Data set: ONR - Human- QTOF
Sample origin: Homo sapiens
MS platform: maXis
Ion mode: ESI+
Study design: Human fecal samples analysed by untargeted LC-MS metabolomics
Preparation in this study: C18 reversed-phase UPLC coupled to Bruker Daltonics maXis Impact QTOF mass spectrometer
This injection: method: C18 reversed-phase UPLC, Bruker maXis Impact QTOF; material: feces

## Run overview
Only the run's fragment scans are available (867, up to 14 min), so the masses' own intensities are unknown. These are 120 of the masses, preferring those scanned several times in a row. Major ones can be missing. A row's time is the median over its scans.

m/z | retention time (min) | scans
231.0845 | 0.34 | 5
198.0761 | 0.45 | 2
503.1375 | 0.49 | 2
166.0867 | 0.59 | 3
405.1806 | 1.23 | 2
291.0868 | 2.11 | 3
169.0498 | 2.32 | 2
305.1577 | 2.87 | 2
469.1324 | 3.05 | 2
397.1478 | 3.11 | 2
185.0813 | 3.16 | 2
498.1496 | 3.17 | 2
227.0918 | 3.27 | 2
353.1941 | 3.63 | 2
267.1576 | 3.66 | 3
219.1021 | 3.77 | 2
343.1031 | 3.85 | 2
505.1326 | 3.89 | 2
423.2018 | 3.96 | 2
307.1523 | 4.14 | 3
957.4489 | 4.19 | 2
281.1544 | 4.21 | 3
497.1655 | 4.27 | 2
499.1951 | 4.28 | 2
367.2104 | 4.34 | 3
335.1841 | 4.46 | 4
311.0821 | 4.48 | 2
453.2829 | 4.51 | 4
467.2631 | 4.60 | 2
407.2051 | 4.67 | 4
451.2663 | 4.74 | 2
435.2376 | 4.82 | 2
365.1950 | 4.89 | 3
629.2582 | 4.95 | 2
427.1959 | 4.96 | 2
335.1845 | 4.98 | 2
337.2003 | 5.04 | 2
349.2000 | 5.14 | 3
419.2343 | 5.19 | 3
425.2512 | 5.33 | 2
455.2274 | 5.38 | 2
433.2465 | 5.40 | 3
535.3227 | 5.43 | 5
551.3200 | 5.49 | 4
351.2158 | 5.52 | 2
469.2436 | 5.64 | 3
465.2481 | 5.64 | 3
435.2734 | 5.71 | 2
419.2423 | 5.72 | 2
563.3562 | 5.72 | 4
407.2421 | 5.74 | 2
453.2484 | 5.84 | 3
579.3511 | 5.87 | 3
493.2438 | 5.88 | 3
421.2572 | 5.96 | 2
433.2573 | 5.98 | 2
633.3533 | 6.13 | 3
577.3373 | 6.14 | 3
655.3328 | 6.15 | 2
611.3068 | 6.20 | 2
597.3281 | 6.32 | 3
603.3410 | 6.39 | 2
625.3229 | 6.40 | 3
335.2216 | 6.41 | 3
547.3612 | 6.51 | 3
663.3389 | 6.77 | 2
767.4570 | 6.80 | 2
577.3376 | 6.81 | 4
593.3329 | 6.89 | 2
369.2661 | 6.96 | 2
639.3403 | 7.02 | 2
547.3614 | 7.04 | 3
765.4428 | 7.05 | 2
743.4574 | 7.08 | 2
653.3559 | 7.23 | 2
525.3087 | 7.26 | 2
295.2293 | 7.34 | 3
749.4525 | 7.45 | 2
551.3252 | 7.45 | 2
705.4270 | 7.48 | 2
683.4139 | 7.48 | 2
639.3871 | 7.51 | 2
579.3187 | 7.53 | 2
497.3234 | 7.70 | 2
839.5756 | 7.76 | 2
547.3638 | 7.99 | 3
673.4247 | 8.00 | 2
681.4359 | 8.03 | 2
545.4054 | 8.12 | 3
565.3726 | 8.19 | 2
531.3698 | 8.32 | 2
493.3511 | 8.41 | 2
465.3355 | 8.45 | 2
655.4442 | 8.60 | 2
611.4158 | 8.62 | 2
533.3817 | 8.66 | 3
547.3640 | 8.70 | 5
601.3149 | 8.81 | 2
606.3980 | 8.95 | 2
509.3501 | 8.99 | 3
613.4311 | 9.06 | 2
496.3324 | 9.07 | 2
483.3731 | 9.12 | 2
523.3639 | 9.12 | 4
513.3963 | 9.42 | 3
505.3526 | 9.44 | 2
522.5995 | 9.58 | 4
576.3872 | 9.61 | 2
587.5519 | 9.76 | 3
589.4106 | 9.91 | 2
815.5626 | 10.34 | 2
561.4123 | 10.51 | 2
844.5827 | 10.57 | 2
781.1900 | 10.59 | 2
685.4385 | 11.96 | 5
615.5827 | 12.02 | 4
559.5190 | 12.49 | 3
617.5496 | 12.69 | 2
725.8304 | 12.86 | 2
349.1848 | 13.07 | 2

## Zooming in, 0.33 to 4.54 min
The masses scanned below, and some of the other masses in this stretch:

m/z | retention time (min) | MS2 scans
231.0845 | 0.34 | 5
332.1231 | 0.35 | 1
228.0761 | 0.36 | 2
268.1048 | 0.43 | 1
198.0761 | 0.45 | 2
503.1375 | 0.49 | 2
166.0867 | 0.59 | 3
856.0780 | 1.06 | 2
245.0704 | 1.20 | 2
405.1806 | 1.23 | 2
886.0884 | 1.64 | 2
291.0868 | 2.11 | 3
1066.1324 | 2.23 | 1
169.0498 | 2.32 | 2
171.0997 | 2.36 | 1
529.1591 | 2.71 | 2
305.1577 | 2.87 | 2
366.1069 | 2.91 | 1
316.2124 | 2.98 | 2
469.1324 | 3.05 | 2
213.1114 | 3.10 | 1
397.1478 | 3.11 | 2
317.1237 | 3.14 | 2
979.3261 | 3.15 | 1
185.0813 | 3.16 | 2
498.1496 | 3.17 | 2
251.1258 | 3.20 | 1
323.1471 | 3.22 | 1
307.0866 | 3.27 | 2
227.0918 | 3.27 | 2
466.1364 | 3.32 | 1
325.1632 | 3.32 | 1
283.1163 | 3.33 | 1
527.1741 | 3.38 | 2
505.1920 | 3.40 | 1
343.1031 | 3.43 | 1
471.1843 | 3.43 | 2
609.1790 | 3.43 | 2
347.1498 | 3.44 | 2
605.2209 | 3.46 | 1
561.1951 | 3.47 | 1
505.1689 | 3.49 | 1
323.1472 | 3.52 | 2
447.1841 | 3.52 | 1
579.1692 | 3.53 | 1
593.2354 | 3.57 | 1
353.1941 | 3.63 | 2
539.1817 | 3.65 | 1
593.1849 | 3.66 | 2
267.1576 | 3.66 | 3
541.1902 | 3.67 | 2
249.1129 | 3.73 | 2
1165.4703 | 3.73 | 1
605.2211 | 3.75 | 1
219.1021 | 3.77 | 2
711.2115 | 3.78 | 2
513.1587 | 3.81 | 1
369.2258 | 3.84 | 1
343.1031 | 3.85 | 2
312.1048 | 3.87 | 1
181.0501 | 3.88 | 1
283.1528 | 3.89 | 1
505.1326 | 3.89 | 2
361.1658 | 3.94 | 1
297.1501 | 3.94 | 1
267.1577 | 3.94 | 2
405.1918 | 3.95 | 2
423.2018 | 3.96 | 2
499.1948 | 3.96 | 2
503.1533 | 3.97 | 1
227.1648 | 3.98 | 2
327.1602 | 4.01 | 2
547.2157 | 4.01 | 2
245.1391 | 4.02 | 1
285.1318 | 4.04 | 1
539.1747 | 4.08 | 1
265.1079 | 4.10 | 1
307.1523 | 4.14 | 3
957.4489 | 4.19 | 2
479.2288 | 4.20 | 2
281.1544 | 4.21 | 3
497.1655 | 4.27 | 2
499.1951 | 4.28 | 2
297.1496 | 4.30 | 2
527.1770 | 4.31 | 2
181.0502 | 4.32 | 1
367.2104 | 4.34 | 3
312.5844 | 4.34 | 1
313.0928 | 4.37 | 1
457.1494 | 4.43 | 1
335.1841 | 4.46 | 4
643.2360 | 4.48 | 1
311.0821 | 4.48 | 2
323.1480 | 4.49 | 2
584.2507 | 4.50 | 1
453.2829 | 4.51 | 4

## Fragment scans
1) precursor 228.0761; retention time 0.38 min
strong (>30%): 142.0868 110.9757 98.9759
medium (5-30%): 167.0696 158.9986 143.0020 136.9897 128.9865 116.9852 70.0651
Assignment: Low-mass fragments fit 70.0651 C4H8N+. Often a marker: 70.0651 (proline immonium); isomers are possible.

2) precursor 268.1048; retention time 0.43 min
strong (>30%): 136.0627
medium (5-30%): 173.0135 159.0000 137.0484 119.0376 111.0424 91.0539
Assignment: Likely Adenosine, Nc1ncnc2c1ncn2C1OC(CO)C(O)C1O (C10H13N5O4, [M+H]+). Likely class: Purine nucleosides.
Structure candidates for C10H13N5O4 [M+H]+, most likely first:
  Adenosine, Nc1ncnc2c1ncn2C1OC(CO)C(O)C1O, p=83%
  other, p=17%
Fragment ions:
  136.0627 C5H6N5+ protonated adenine
  91.0539 C7H7+

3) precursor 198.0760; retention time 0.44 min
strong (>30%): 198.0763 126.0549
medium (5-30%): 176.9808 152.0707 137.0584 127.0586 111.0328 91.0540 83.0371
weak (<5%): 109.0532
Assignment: Best ion formula, uncertain: C9H12NO4+.
Fragment ions:
  198.0763 precursor
  152.0707 C8H10NO2+ (loss of CH2O2)
  126.0549 C6H8NO2+ (loss of C3H4O2)
  91.0540 C7H7+

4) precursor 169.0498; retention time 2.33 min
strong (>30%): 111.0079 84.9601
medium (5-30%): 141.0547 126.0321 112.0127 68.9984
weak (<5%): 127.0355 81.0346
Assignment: Tentatively 2,6-Dimethoxyquinone, COC1=CC(=O)C=C(OC)C1=O (C8H8O4, [M+H]+).
Structure candidates for C8H8O4 [M+H]+, most likely first:
  2,6-Dimethoxyquinone, COC1=CC(=O)C=C(OC)C1=O, p=60%
  2,5-Dimethoxy-1,4-benzoquinone, COC1=CC(=O)C(OC)=CC1=O, p=14%
  4,5-dimethoxycyclohexa-3,5-diene-1,2-dione, COC1=CC(=O)C(=O)C=C1OC, p=5%
  3,5-dimethoxycyclohexa-3,5-diene-1,2-dione, COC1=CC(=O)C(=O)C(OC)=C1, p=4%
  other, p=17%
Fragment ions:
  141.0547 C7H9O3+ (loss of CO)
  111.0079 C5H3O3+ (loss of C3H6O)
  81.0346 C5H5O+ (loss of C3H4O3)
  68.9984 C3HO2+

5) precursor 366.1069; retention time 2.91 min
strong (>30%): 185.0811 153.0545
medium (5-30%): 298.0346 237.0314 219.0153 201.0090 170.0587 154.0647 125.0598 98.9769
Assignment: Unknown.

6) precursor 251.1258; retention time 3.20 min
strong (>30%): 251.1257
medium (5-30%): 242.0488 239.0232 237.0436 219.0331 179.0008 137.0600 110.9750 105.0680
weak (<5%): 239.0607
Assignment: Best ion formula, uncertain: C12H20NaO4+. This scan alone may not settle the call.

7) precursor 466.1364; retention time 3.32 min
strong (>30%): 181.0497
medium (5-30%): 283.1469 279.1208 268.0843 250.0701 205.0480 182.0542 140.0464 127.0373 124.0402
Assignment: Likely formula C21H23NO11 ([M+H]+, ion C21H24NO11+).
Fragment ions:
  279.1208 C15H19O5+
  268.0843 C12H14NO6+
  250.0701 C12H12NO5+
  205.0480 C11H9O4+
  181.0497 C9H9O4+
  124.0402 C6H6NO2+

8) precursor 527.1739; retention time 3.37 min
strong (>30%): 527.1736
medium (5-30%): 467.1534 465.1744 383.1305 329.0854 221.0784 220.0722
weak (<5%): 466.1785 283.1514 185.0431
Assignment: Likely formula C22H32O13 ([M+Na]+, ion C22H32NaO13+).
Structure candidates for C22H32O13 [M+Na]+, most likely first:
  COc1cc(CCO)cc(OC)c1OC1OC(COC(=O)CC(C)(O)CC(=O)O)C(O)C(O)C1O (in silico), p=10%
  COc1cc(CC(O)CO)ccc1OC1OC(COC(=O)CC(C)(O)CC(=O)O)C(O)C(O)C1O (in silico), p=4%
  other, p=86%
Fragment ions:
  527.1736 precursor
  467.1534 C20H28NaO11+ (loss of C2H4O2)
  465.1744 C21H30NaO10+ (loss of CH2O3)
  383.1305 C16H24NaO9+
  221.0784 C10H14NaO4+

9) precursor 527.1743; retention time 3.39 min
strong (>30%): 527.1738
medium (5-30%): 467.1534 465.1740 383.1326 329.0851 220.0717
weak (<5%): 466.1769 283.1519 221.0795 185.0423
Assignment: Likely formula C22H32O13 ([M+Na]+, ion C22H32NaO13+).
Structure candidates for C22H32O13 [M+Na]+, most likely first:
  COc1cc(CCO)cc(OC)c1OC1OC(COC(=O)CC(C)(O)CC(=O)O)C(O)C(O)C1O (in silico), p=10%
  COc1cc(CC(O)CO)ccc1OC1OC(COC(=O)CC(C)(O)CC(=O)O)C(O)C(O)C1O (in silico), p=4%
  other, p=86%
Fragment ions:
  527.1738 precursor
  467.1534 C20H28NaO11+ (loss of C2H4O2)
  465.1740 C21H30NaO10+ (loss of CH2O3)
  185.0423 C6H10NaO5+

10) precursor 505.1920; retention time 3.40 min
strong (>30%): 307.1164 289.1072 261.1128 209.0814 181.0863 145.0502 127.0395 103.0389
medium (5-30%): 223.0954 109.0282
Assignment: Comes out with scan 8, and together they fit one molecule, C22H32O13, as [M+Na]+ there and [M+H]+ here. That would make the ion C22H33O13+.
Fragment ions:
  307.1164 C16H19O6+
  261.1128 C15H17O4+
  223.0954 C12H15O4+
  209.0814 C11H13O4+
  181.0863 C10H13O3+
  145.0502 C6H9O4+
  127.0395 C6H7O3+
  109.0282 C6H5O2+
  103.0389 C4H7O3+

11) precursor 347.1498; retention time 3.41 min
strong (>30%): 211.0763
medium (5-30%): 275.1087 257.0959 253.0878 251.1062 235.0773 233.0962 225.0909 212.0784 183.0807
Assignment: Likely formula C19H22O6 ([M+H]+, ion C19H23O6+).
Structure candidates for C19H22O6 [M+H]+, most likely first:
  Oc1ccc2cc1-c1cc(ccc1O)CC(O)C(O)CC(O)C(O)C2, p=35%
  Oc1ccc2cc1-c1cc(ccc1O)CC(O)C(O)C(O)CC(O)C2, p=11%
  other, p=54%
Fragment ions:
  275.1087 C19H15O2+
  257.0959 C19H13O+
  253.0878 C16H13O3+
  251.1062 C17H15O2+
  235.0773 C16H11O2+
  233.0962 C17H13O+
  225.0909 C15H13O2+
  211.0763 C14H11O2+
  183.0807 C13H11O+

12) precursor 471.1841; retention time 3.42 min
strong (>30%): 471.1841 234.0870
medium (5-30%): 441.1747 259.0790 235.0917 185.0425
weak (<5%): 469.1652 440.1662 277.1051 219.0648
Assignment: Likely formula C20H32O11 ([M+Na]+, ion C20H32NaO11+).
Structure candidates for C20H32O11 [M+Na]+, most likely first:
  COc1cc(CCCO)cc(OC)c1OC(CO)COC1OC(CO)C(O)C(O)C1O (in silico), p=16%
  COc1cc(OC(CO)COC2OC(CO)C(O)C(O)C2O)c(OC)cc1CCCO, p=8%
  other, p=76%
Fragment ions:
  471.1841 precursor
  441.1747 C19H30NaO10+ (loss of CH2O)
  277.1051 C13H18NaO5+
  185.0425 C6H10NaO5+

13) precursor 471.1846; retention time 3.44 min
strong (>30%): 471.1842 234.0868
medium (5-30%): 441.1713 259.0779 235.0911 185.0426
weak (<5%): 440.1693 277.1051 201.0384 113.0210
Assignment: Likely formula C20H32O11 ([M+Na]+, ion C20H32NaO11+).
Structure candidates for C20H32O11 [M+Na]+, most likely first:
  COc1cc(CCCO)cc(OC)c1OC(CO)COC1OC(CO)C(O)C(O)C1O (in silico), p=19%
  COc1cc(OC(CO)COC2OC(CO)C(O)C(O)C2O)c(OC)cc1CCCO, p=13%
  other, p=68%
Fragment ions:
  471.1842 precursor
  441.1713 C19H30NaO10+ (loss of CH2O)
  277.1051 C13H18NaO5+
  185.0426 C6H10NaO5+
  113.0210 C3H6NaO3+

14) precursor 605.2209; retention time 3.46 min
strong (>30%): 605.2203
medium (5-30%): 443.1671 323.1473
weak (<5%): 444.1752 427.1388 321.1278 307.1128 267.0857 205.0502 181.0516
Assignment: Likely formula C28H38O13 ([M+Na]+, ion C28H38NaO13+).
Structure candidates for C28H38O13 [M+Na]+, most likely first:
  Lyoniresinol 9'-glucoside, COc1cc(C2c3c(cc(OC)c(O)c3OC)CC(CO)C2COC2OC(CO)C(O)C(O)C2O)cc(OC)c1O, p=21%
  5,5'-Dimethoxylariciresinol 4-O-glucoside, COc1cc(CC2COC(c3cc(OC)c(OC4OC(CO)C(O)C(O)C4O)c(OC)c3)C2CO)cc(OC)c1O, p=12%
  Tortoside B (Manglieside E), COc1cc(C2OCC(Cc3cc(OC)c(OC4OC(CO)C(O)C(O)C4O)c(OC)c3)C2CO)cc(OC)c1O, p=10%
  COc1cc(C2CC(CO)C(Cc3cc(OC)c(OC4OC(CO)C(O)C(O)C4O)c(OC)c3)O2)cc(OC)c1O, p=7%
  other, p=50%
Fragment ions:
  443.1671 C22H28NaO8+
  427.1388 C21H24NaO8+
  205.0502 C11H9O4+
  181.0516 C9H9O4+

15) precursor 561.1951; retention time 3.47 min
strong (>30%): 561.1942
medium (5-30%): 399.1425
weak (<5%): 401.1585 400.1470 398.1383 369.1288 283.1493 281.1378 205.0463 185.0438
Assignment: Likely formula C26H34O12 ([M+Na]+, ion C26H34NaO12+).
Fragment ions:
  561.1942 precursor
  399.1425 C20H24NaO7+
  369.1288 C19H22NaO6+
  205.0463 C9H10NaO4+

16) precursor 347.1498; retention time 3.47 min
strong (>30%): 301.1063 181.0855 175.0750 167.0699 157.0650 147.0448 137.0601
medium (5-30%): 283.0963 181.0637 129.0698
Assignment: Likely formula C19H22O6 ([M+H]+, ion C19H23O6+).
Fragment ions:
  301.1063 C17H17O5+ (loss of C2H6O)
  283.0963 C17H15O4+
  181.0855 C10H13O3+
  181.0637 C13H9O+
  175.0750 C11H11O2+
  167.0699 C9H11O3+
  157.0650 C11H9O+
  147.0448 C9H7O2+
  137.0601 C8H9O2+
  129.0698 C10H9+

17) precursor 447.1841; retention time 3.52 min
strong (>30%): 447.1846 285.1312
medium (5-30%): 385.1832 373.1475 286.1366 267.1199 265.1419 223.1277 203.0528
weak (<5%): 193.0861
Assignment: Likely formula C18H32O11 ([M+Na]+, ion C18H32NaO11+).
Fragment ions:
  447.1846 precursor
  385.1832 C17H30NaO8+ (loss of CH2O3)
  285.1312 C12H22NaO6+
  267.1199 C12H20NaO5+
  203.0528 C6H12NaO6+

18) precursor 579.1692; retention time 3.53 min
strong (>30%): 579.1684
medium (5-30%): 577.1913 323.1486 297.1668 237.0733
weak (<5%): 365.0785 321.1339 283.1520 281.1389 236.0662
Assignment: Likely formula C25H32O14 ([M+Na]+, ion C25H32NaO14+).
Structure candidates for C25H32O14 [M+Na]+, most likely first:
  COc1cc(C(O)C(O)CO)ccc1OC1OC(COC(=O)c2cc(OC)c(O)c(OC)c2)C(O)C(O)C1O (in silico), p=18%
  other, p=82%
Fragment ions:
  579.1684 precursor
  237.0733 C10H14NaO5+

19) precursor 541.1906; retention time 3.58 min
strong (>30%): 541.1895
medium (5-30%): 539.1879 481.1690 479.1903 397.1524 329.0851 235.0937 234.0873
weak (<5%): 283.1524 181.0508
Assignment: Likely formula C23H34O13 ([M+Na]+, ion C23H34NaO13+).
Structure candidates for C23H34O13 [M+Na]+, most likely first:
  COc1cc(CCCO)cc(OC)c1OC1OC(COC(=O)CC(C)(O)CC(=O)O)C(O)C(O)C1O (in silico), p=15%
  other, p=85%
Fragment ions:
  481.1690 C21H30NaO11+ (loss of C2H4O2)
  479.1903 C22H32NaO10+ (loss of CH2O3)
  235.0937 C11H16NaO4+
  181.0508 C9H9O4+

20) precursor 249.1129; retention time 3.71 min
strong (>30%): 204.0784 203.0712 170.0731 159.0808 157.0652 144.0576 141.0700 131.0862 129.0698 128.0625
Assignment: The ion is C14H17O4+.
Fragment ions:
  203.0712 C12H11O3+ (loss of C2H6O)
  159.0808 C11H11O+ (loss of C3H6O3)
  157.0652 C11H9O+ (loss of C3H8O3)
  141.0700 C11H9+
  131.0862 C10H11+
  129.0698 C10H9+

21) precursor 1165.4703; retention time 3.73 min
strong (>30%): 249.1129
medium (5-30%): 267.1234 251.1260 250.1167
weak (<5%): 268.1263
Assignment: The ion is C56H77O26+.
Fragment ions:
  267.1234 C14H19O5+
  251.1260 C14H19O4+
  249.1129 C14H17O4+

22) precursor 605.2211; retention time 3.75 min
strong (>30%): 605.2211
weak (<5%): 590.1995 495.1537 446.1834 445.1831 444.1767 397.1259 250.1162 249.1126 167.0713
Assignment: Likely Lyoniresinol 9'-glucoside, COc1cc(C2c3c(cc(OC)c(O)c3OC)CC(CO)C2COC2OC(CO)C(O)C(O)C2O)cc(OC)c1O or a close isomer (C28H38O13, [M+Na]+).
Fragment ions:
  605.2211 precursor
  397.1259 C20H22NaO7+
  167.0713 C9H11O3+

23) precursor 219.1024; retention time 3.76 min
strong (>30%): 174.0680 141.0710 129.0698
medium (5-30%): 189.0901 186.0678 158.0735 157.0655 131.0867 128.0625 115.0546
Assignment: The ion is C13H15O3+.
Fragment ions:
  189.0901 C12H13O2+ (loss of CH2O)
  157.0655 C11H9O+ (loss of C2H6O2)
  141.0710 C11H9+ (loss of C2H6O3)
  131.0867 C10H11+ (loss of C3H4O3)
  129.0698 C10H9+ (loss of C3H6O3)
  115.0546 C9H7+

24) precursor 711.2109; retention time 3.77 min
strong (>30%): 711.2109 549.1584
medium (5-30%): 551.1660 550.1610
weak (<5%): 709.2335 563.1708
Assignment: Likely formula C30H40O18 ([M+Na]+, ion C30H40NaO18+).
Structure candidates for C30H40O18 [M+Na]+, most likely first:
  COc1cc(OC2OC(COC(=O)c3cc(OC)c(OC4OC(CO)C(O)C(O)C4O)c(OC)c3)C(O)C(O)C2O)cc(OC)c1OC (in silico), p=13%
  COc1cc(C(=O)OCC2OC(Oc3c(OC)cc(CO)cc3OC)C(O)C(O)C2O)cc(OC)c1OC1OC(CO)C(O)C(O)C1O (in silico), p=10%
  other, p=77%
Fragment ions:
  711.2109 precursor
  563.1708 C25H32NaO13+
  549.1584 C24H30NaO13+

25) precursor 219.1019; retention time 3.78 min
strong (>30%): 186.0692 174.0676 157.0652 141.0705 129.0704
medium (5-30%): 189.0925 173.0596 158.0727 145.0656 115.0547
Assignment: The ion is C13H15O3+.
Fragment ions:
  189.0925 C12H13O2+ (loss of CH2O)
  173.0596 C11H9O2+ (loss of C2H6O)
  157.0652 C11H9O+ (loss of C2H6O2)
  145.0656 C10H9O+ (loss of C3H6O2)
  141.0705 C11H9+ (loss of C2H6O3)
  129.0704 C10H9+ (loss of C3H6O3)
  115.0547 C9H7+

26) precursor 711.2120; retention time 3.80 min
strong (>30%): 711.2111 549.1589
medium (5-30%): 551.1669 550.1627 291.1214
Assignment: Likely formula C30H40O18 ([M+Na]+, ion C30H40NaO18+).
Structure candidates for C30H40O18 [M+Na]+, most likely first:
  COc1cc(OC2OC(COC(=O)c3cc(OC)c(OC4OC(CO)C(O)C(O)C4O)c(OC)c3)C(O)C(O)C2O)cc(OC)c1OC (in silico), p=13%
  COc1cc(C(=O)OCC2OC(Oc3c(OC)cc(CO)cc3OC)C(O)C(O)C2O)cc(OC)c1OC1OC(CO)C(O)C(O)C1O (in silico), p=10%
  other, p=77%
Fragment ions:
  711.2111 precursor
  549.1589 C24H30NaO13+

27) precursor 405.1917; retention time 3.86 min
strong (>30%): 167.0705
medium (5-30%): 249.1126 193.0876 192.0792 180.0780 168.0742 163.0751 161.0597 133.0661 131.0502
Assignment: The ion is C22H29O7+.
Fragment ions:
  249.1126 C14H17O4+
  193.0876 C11H13O3+
  167.0705 C9H11O3+
  163.0751 C10H11O2+
  161.0597 C10H9O2+
  133.0661 C9H9O+
  131.0502 C9H7O+

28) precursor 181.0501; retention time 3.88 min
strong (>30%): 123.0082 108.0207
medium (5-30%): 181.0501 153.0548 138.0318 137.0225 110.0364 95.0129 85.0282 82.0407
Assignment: The ion is C9H9O4+. Likely class: Benzene and substituted derivatives. May be an in-source fragment.
Fragment ions:
  181.0501 precursor
  153.0548 C8H9O3+ (loss of CO)
  137.0225 C7H5O3+ (loss of C2H4O)
  95.0129 C5H3O2+ (loss of C4H6O2)
  85.0282 C4H5O2+ (loss of C5H4O2)

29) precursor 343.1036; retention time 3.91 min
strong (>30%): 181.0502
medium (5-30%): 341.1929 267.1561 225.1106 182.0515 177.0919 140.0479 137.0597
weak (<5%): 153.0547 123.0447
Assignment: The ion is C15H19O9+.
Fragment ions:
  225.1106 C12H17O4+
  181.0502 C9H9O4+
  177.0919 C11H13O2+
  153.0547 C8H9O3+
  137.0597 C8H9O2+

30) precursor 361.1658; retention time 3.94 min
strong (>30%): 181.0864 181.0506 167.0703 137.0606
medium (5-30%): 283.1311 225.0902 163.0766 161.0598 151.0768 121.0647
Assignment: Likely formula C20H24O6 ([M+H]+, ion C20H25O6+).
Fragment ions:
  283.1311 C18H19O3+ (loss of C2H6O3)
  225.0902 C15H13O2+
  181.0864 C10H13O3+
  181.0506 C9H9O4+
  167.0703 C9H11O3+
  163.0766 C10H11O2+
  161.0598 C10H9O2+
  151.0768 C9H11O2+
  137.0606 C8H9O2+
  121.0647 C8H9O+

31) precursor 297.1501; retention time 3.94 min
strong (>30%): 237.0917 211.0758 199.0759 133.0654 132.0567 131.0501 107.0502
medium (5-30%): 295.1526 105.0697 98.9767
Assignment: The ion is C19H21O3+.
Fragment ions:
  237.0917 C16H13O2+ (loss of C3H8O)
  211.0758 C14H11O2+ (loss of C5H10O)
  199.0759 C13H11O2+ (loss of C6H10O)
  133.0654 C9H9O+
  131.0501 C9H7O+
  107.0502 C7H7O+
  105.0697 C8H9+

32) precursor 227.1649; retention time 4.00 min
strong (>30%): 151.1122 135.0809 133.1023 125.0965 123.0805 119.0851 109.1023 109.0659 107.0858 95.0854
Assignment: Likely formula C13H22O3 ([M+H]+, ion C13H23O3+).
Structure candidates for C13H22O3 [M+H]+, most likely first:
  6,6-dimethyl-2,5,10-undecanetrione, CC(=O)CCCC(C)(C)C(=O)CCC(C)=O, p=18%
  other, p=82%
Fragment ions:
  151.1122 C10H15O+ (loss of C3H8O2)
  133.1023 C10H13+
  125.0965 C8H13O+
  123.0805 C8H11O+
  119.0851 C9H11+
  109.1023 C8H13+
  109.0659 C7H9O+
  107.0858 C8H11+
  95.0854 C7H11+

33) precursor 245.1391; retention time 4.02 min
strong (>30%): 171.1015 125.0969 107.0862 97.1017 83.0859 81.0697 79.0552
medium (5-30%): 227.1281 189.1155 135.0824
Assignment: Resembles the [M+H]+ spectrum of Azelaic acid (O=C(O)CCCCCCCC(=O)O, m/z 189.1121); the precursor differs by +C3H4O. That gives C12H20O5 ([M+H]+). The scaffold is a hypothesis.
Fragment ions:
  227.1281 C12H19O4+ (loss of H2O)
  171.1015 C9H15O3+ (loss of C3H6O2)
  135.0824 C9H11O+
  125.0969 C8H13O+
  107.0862 C8H11+
  97.1017 C7H13+
  83.0859 C6H11+
  81.0697 C6H9+
  79.0552 C6H7+

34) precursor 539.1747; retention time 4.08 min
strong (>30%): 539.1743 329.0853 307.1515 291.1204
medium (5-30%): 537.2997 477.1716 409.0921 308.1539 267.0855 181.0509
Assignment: Likely formula C23H32O13 ([M+Na]+, ion C23H32NaO13+). This scan alone may not settle the call.
Structure candidates for C23H32O13 [M+Na]+, most likely first:
  COc1cc(C=CCO)cc(OC)c1OC1OC(COC(=O)CC(C)(O)CC(=O)O)C(O)C(O)C1O, p=36%
  COC(=O)CCc1ccc(OC)cc1OC1OC(COC(=O)CC(C)(O)CC(=O)O)C(O)C(O)C1O, p=4%
  other, p=60%
Fragment ions:
  539.1743 precursor
  477.1716 C22H30NaO10+ (loss of CH2O3)
  307.1515 C15H24NaO5+
  181.0509 C9H9O4+

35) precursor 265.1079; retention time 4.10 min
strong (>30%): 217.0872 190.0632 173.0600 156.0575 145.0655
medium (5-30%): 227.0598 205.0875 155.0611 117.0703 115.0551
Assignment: The ion is C14H17O5+.
Structure candidates, most likely first:
  COC(=O)C=CC=Cc1cc(OC)c(O)c(OC)c1 as [M+H]+, p=6%
  COc1cc(C2OCC3C(O)OCC23)cc(OC)c1O as [M+H-H2O]+, p=5%
  other, p=89%
Fragment ions:
  217.0872 C13H13O3+ (loss of CH4O2)
  205.0875 C12H13O3+ (loss of C2H4O2)
  173.0600 C11H9O2+ (loss of C3H8O3)
  145.0655 C10H9O+
  117.0703 C9H9+
  115.0551 C9H7+

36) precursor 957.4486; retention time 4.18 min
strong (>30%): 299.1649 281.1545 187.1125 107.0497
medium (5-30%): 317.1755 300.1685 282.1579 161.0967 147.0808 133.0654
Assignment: The ion is C50H69O18+.
Fragment ions:
  317.1755 C19H25O4+
  299.1649 C19H23O3+
  281.1545 C19H21O2+
  187.1125 C13H15O+
  161.0967 C11H13O+
  147.0808 C10H11O+
  133.0654 C9H9O+
  107.0497 C7H7O+

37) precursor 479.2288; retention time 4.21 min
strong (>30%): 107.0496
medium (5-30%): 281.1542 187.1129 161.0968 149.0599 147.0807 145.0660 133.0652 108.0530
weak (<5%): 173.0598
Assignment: [M+H]+ of C25H34O9; a weak lead is OCC1OC(OC(CCc2ccc(O)cc2)CC(O)CCc2ccc(O)cc2)C(O)C(O)C1O or something close to it.
Fragment ions:
  281.1542 C19H21O2+
  187.1129 C13H15O+
  173.0598 C11H9O2+
  161.0968 C11H13O+
  149.0599 C9H9O2+
  147.0807 C10H11O+
  145.0660 C10H9O+
  133.0652 C9H9O+
  107.0496 C7H7O+

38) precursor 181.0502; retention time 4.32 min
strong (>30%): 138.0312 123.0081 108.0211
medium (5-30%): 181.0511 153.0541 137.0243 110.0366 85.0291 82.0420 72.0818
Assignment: The ion is C9H9O4+.
Fragment ions:
  181.0511 precursor
  153.0541 C8H9O3+ (loss of CO)
  137.0243 C7H5O3+ (loss of C2H4O)
  85.0291 C4H5O2+ (loss of C5H4O2)

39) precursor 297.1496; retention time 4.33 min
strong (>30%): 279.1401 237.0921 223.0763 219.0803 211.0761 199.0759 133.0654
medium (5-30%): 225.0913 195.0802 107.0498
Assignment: The ion is C19H21O3+.
Fragment ions:
  279.1401 C19H19O2+ (loss of H2O)
  237.0921 C16H13O2+ (loss of C3H8O)
  225.0913 C15H13O2+ (loss of C4H8O)
  223.0763 C15H11O2+ (loss of C4H10O)
  219.0803 C16H11O+
  211.0761 C14H11O2+ (loss of C5H10O)
  199.0759 C13H11O2+ (loss of C6H10O)
  195.0802 C14H11O+
  133.0654 C9H9O+
  107.0498 C7H7O+

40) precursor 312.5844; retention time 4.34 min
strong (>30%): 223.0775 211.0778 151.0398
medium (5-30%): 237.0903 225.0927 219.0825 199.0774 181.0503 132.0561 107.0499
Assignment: No annotation.

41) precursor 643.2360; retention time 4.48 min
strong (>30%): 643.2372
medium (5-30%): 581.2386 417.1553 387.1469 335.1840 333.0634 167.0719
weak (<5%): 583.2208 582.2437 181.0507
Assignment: Best ion formula, uncertain: C31H40NaO13+. This scan alone may not settle the call.
Fragment ions:
  643.2372 precursor
  581.2386 C30H38NaO10+ (loss of CH2O3)
  333.0634 C16H13O8+
  181.0507 C9H9O4+
  167.0719 C9H11O3+

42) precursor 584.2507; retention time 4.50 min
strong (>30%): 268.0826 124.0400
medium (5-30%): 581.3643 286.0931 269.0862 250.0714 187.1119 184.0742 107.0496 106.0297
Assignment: Likely formula C31H37NO10 ([M+H]+, ion C31H38NO10+).
Structure candidates for C31H37NO10 [M+H]+, most likely first:
  O=C(OCC1OC(OC(CCc2ccc(O)cc2)CC(O)CCc2ccc(O)cc2)C(O)C(O)C1O)c1cccnc1 (in silico), p=20%
  other, p=80%
Fragment ions:
  286.0931 C12H16NO7+
  268.0826 C12H14NO6+
  250.0714 C12H12NO5+
  187.1119 C13H15O+
  124.0400 C6H6NO2+
  107.0496 C7H7O+
  106.0297 C6H4NO+

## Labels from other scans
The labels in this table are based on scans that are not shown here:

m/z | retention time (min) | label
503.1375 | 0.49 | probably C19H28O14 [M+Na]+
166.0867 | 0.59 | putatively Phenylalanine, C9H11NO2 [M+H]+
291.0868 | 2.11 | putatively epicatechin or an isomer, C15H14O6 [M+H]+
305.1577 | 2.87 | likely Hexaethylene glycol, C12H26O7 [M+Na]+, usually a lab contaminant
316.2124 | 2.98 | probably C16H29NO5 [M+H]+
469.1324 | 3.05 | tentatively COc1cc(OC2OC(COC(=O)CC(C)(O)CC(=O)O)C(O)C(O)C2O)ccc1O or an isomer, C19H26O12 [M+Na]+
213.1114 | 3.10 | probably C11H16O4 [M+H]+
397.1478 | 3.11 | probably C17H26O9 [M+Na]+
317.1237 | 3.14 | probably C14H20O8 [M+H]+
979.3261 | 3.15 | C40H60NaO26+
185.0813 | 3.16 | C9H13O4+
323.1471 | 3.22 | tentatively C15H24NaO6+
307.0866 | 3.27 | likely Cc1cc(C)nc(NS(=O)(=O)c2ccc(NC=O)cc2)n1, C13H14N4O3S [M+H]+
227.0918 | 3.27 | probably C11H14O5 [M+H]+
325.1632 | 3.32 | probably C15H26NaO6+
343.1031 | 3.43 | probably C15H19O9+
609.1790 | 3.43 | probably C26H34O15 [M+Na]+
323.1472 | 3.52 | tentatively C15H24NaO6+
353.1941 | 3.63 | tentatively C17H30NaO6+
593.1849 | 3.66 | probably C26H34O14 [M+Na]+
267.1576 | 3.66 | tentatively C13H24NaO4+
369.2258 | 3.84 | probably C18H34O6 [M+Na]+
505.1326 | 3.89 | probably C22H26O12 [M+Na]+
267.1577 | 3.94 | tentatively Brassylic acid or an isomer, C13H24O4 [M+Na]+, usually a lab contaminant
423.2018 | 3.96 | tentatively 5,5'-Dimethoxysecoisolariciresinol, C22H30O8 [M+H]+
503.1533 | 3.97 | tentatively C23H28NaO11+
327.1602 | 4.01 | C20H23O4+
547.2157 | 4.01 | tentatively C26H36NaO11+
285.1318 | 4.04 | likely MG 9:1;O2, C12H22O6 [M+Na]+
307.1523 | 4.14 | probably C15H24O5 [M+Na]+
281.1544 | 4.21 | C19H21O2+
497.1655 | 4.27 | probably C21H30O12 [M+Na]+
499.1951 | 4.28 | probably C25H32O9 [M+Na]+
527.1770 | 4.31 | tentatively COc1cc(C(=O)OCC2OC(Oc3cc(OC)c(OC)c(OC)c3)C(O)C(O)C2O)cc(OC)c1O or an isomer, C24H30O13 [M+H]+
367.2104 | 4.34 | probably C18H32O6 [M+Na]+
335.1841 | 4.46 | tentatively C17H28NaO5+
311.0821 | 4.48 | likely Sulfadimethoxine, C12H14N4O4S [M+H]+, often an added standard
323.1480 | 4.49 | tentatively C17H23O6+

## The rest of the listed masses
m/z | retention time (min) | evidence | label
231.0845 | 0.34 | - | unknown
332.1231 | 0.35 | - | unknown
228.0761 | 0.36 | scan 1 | unknown
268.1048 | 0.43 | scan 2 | likely Adenosine, C10H13N5O4 [M+H]+
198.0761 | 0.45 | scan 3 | tentatively C9H12NO4+
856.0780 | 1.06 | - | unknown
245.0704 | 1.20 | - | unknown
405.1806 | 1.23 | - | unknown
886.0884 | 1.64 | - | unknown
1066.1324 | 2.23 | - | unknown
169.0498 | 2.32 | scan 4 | tentatively 2,6-Dimethoxyquinone, C8H8O4 [M+H]+
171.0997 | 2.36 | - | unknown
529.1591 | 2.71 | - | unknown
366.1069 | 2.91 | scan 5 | unknown
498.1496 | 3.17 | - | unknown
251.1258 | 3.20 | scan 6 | tentatively C12H20NaO4+
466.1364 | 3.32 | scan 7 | probably C21H23NO11 [M+H]+
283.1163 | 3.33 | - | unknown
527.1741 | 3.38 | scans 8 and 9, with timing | probably [M+Na]+ of the molecule that gives 505.1920 (C22H32O13)
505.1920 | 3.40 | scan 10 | probably C22H32O13 [M+H]+
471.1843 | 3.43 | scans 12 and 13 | probably C20H32O11 [M+Na]+
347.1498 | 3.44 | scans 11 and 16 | probably C19H22O6 [M+H]+
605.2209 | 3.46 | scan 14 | probably C28H38O13 [M+Na]+
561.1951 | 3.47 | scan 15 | probably C26H34O12 [M+Na]+
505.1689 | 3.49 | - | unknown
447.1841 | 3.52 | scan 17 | probably C18H32O11 [M+Na]+
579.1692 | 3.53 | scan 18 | probably C25H32O14 [M+Na]+
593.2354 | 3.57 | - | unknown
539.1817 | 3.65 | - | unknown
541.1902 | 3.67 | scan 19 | probably C23H34O13 [M+Na]+
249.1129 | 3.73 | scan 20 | C14H17O4+
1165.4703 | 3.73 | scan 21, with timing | probably [2M+H]+ of the molecule that gives 605.2211 (likely Lyoniresinol 9'-glucoside or an isomer)
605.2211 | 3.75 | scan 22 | likely Lyoniresinol 9'-glucoside or an isomer, C28H38O13 [M+Na]+
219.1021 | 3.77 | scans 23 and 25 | C13H15O3+
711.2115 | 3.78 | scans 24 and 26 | probably C30H40O18 [M+Na]+
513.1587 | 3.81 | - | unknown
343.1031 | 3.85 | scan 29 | C15H19O9+
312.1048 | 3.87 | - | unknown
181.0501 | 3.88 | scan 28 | C9H9O4+
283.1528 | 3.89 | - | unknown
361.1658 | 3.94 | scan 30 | probably C20H24O6 [M+H]+
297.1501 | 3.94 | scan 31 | C19H21O3+
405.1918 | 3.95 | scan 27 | C22H29O7+
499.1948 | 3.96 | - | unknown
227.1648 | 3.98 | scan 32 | probably C13H22O3 [M+H]+
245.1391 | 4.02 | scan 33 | probably C12H20O5 [M+H]+
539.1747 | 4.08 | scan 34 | probably C23H32O13 [M+Na]+
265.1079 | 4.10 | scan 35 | C14H17O5+
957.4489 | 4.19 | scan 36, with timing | probably [2M+H]+ of the molecule that gives 479.2288 (C25H34O9)
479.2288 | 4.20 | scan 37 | tentatively OCC1OC(OC(CCc2ccc(O)cc2)CC(O)CCc2ccc(O)cc2)C(O)C(O)C1O or an isomer, C25H34O9 [M+H]+
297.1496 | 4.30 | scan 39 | C19H21O3+
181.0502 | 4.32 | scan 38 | C9H9O4+
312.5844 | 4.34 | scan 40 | unknown
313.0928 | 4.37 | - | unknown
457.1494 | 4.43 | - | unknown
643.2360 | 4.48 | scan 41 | tentatively C31H40NaO13+
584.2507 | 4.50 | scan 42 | probably C31H37NO10 [M+H]+
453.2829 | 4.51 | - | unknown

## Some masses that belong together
- At 3.40 min, 2 masses probably come from one molecule, C22H32O13: 505.1920 [M+H]+ and 527.1741 [M+Na]+.
- At 3.75 min, 2 masses probably come from one molecule, likely Lyoniresinol 9'-glucoside or an isomer (C28H38O13): 605.2211 [M+Na]+ and 1165.4703 [2M+H]+.
- At 4.20 min, 2 masses probably come from one molecule, tentatively OCC1OC(OC(CCc2ccc(O)cc2)CC(O)CCc2ccc(O)cc2)C(O)C(O)C1O or an isomer (C25H34O9): 479.2288 [M+H]+ and 957.4489 [2M+H]+.